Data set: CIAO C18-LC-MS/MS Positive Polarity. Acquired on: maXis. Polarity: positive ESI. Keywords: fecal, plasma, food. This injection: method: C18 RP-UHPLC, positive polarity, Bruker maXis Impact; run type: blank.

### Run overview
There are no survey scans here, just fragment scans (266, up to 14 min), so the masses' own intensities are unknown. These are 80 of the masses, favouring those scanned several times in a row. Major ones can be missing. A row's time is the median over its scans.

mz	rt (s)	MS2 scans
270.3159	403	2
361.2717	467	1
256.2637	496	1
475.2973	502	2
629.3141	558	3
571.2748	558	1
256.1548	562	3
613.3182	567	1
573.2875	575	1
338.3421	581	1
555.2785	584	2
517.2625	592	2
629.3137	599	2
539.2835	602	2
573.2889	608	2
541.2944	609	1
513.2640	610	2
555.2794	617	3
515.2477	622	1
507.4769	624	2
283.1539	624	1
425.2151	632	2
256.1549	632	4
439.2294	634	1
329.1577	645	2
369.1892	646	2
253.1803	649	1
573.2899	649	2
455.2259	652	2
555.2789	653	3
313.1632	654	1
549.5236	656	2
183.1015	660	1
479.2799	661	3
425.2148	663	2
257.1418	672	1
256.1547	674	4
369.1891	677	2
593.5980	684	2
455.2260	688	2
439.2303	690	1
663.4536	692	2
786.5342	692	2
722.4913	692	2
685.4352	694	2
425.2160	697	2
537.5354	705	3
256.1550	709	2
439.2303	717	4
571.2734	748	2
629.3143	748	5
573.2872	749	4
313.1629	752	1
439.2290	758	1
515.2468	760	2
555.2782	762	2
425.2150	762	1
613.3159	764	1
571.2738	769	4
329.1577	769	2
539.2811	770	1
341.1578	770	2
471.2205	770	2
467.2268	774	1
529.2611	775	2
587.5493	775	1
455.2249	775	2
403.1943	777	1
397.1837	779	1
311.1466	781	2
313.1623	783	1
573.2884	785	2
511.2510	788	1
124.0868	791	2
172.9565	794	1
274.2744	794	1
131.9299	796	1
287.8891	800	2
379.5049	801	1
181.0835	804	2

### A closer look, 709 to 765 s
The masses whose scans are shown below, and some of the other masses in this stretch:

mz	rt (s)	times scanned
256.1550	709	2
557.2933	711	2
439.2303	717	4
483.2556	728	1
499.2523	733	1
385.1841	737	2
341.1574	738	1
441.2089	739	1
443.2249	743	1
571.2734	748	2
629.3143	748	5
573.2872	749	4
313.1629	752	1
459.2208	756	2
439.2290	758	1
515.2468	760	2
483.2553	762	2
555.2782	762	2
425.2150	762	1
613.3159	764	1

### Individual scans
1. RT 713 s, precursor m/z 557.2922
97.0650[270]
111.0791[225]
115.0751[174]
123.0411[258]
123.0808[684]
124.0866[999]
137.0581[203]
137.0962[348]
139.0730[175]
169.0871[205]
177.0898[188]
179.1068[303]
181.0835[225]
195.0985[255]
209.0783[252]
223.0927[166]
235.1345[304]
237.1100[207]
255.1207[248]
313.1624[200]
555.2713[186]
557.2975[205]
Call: Formula: undetermined. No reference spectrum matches.

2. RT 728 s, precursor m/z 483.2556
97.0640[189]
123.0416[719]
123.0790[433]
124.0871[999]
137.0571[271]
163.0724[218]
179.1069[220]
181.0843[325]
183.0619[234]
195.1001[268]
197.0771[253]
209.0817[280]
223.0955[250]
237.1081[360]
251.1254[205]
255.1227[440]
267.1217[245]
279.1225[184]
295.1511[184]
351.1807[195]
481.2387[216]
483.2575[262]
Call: Formula: undetermined. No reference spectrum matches.

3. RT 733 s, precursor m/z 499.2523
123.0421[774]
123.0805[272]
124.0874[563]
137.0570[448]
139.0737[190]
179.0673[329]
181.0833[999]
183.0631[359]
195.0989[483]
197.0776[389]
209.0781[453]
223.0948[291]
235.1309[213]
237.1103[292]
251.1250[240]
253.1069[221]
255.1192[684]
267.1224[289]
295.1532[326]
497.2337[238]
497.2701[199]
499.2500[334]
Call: Ranked ion formulas (unconfirmed): C23H40NaO10+ 0.11. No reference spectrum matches.

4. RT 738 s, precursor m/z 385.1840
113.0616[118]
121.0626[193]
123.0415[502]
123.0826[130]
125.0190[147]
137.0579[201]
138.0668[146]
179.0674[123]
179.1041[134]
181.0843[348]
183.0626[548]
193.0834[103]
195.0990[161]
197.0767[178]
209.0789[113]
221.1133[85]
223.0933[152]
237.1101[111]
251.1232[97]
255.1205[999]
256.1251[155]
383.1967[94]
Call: Best ion formula, uncertain: C17H30NaO8+. Confidence 0.60.
Annotated peaks:
138.0668 C8H10O2+•
221.1133 C11H18NaO3+ (loss of C6H12O5)
223.0933 C10H16NaO4+ (loss of C7H14O4)

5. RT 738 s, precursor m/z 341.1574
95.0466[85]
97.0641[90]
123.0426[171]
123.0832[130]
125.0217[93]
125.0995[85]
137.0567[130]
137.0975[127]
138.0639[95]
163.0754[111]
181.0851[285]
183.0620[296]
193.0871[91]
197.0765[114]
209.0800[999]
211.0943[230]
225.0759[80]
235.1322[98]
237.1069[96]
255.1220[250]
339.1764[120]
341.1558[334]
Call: Best ion formula, uncertain: C15H26NaO7+. Another ion of the same compound would help confirm this.

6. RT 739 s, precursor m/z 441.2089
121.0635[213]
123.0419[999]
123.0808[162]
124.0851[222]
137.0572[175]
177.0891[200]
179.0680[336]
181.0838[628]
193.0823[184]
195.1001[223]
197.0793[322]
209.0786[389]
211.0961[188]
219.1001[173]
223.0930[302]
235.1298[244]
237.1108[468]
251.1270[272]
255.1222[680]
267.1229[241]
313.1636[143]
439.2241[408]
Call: Likely formula C20H34O9 ([M+Na]+, ion C20H34NaO9+). This scan alone may not settle the call. Confidence 0.74.
Annotated peaks:
211.0961 C11H15O4+
223.0930 C10H16NaO4+

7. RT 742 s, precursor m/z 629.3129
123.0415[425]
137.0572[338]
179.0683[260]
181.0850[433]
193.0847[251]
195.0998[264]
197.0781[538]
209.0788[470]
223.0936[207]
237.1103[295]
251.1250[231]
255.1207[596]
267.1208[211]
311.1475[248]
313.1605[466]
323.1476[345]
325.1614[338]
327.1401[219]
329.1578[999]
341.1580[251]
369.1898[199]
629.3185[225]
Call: Ranked ion formulas (unconfirmed): C29H50NaO13+ 0.11. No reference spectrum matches.

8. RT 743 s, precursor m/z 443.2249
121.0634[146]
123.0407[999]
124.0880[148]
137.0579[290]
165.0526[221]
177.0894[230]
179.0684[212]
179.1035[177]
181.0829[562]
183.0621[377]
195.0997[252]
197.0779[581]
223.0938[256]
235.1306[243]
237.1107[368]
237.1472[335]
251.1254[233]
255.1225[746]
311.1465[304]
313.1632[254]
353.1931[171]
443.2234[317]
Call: Best ion formula, uncertain: C20H36NaO9+. This scan alone may not settle the call. Confidence 0.64.
Annotated peaks:
165.0526 C7H10NaO3+
223.0938 C10H16NaO4+
251.1254 C12H20NaO4+ (loss of C8H16O5)
311.1465 C14H24NaO6+ (loss of C6H12O3)

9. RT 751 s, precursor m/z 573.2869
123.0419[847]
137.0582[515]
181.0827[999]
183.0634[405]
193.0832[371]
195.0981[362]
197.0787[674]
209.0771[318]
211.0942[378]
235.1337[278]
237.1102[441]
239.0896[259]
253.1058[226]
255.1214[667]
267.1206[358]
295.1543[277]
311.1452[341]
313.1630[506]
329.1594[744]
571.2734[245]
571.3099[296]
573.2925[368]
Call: Ranked ion formulas (unconfirmed): C26H46NaO12+ 0.11. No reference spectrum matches.

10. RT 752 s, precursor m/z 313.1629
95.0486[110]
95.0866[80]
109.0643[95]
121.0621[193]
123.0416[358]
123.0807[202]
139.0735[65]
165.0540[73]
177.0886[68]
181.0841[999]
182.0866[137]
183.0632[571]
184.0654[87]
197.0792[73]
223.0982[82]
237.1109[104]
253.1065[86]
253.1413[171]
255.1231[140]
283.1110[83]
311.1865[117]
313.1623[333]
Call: Likely formula C14H26O6 ([M+Na]+, ion C14H26NaO6+). Confidence 0.76.
Annotated peaks:
95.0486 C6H7O+
95.0866 C7H11+
109.0643 C7H9O+
139.0735 C6H12NaO2+ (loss of C8H14O4)
165.0540 C9H9O3+
253.1413 C12H22NaO4+ (loss of C2H4O2)
313.1623 C14H26NaO6+ precursor

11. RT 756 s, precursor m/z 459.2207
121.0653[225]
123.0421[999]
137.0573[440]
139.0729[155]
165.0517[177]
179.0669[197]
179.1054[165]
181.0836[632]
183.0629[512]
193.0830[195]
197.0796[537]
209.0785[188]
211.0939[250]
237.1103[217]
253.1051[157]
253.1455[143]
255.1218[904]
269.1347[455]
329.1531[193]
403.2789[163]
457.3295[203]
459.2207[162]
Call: Formula: undetermined. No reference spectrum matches.

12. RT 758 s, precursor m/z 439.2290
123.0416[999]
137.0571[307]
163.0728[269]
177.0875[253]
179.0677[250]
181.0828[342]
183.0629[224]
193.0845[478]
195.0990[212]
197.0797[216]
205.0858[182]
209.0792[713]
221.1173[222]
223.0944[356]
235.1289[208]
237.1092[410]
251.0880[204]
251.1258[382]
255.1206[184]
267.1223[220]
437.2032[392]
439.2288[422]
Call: Ranked ion formulas (unconfirmed): C21H36NaO8+ 0.09. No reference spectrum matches.

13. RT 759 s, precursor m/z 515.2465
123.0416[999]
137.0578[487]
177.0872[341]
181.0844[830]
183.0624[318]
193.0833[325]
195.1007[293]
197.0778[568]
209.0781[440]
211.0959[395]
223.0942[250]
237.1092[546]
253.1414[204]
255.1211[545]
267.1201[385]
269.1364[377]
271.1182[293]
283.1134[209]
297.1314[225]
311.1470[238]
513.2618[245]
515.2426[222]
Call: Best ion formula, uncertain: C21H35N6O9+. This spectrum alone may not be enough to confirm it. Confidence 0.71.
Annotated peaks:
211.0959 C11H15O4+
223.0942 C8H11N6O2+
515.2426 C21H35N6O9+ precursor

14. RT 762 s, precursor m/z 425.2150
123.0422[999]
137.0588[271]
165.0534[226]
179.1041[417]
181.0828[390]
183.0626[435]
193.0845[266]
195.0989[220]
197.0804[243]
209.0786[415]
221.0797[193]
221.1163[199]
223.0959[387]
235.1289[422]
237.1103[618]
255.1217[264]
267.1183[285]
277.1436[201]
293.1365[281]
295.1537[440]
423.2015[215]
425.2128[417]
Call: Likely formula C20H34O8 ([M+Na]+, ion C20H34NaO8+). Confidence 0.88.
Annotated peaks:
165.0534 C9H9O3+
223.0959 C12H15O4+
293.1365 C14H22NaO5+ (loss of C6H12O3)
425.2128 C20H34NaO8+ precursor

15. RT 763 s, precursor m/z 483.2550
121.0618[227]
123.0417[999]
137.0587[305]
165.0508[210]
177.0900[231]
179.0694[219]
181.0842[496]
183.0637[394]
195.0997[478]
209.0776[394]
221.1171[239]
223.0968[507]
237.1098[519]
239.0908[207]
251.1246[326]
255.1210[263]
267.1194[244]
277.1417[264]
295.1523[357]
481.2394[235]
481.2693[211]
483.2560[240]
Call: Best ion formula, uncertain: C23H40NaO9+. This scan alone may not settle the call. Confidence 0.55.
Annotated peaks:
221.1171 C13H17O3+
223.0968 C12H15O4+
239.0908 C12H15O5+
251.1246 C12H20NaO4+
277.1417 C14H22NaO4+
483.2560 C23H40NaO9+ precursor

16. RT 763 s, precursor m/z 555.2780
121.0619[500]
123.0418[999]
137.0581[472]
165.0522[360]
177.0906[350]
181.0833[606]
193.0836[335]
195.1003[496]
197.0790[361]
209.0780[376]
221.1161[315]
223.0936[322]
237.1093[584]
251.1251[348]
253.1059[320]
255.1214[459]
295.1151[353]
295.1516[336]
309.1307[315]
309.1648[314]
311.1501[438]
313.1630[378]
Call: Ranked ion formulas (unconfirmed): C26H44NaO11+ 0.13. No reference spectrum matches.

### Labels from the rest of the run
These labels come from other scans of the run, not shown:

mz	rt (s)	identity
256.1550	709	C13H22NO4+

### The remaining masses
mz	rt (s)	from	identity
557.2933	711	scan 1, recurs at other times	unknown (perhaps background, or a peak's tail)
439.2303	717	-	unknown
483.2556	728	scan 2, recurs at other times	unknown (perhaps background, or a peak's tail)
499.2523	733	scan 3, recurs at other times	unknown (perhaps background, or a peak's tail)
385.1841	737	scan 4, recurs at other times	tentatively C17H30NaO8+ (perhaps background, or a peak's tail)
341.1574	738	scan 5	tentatively C15H26NaO7+
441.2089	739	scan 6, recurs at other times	probably C20H34O9 [M+Na]+ (perhaps background, or a peak's tail)
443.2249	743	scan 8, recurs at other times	tentatively C20H36NaO9+ (perhaps background, or a peak's tail)
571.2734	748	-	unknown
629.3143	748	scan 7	unknown
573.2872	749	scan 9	unknown
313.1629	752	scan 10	probably C14H26O6 [M+Na]+
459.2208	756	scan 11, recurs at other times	unknown (perhaps background, or a peak's tail)
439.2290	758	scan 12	unknown
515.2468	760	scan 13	tentatively C21H35N6O9+
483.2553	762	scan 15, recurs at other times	tentatively C23H40NaO9+ (perhaps background, or a peak's tail)
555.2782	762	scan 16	unknown
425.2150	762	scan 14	probably C20H34O8 [M+Na]+
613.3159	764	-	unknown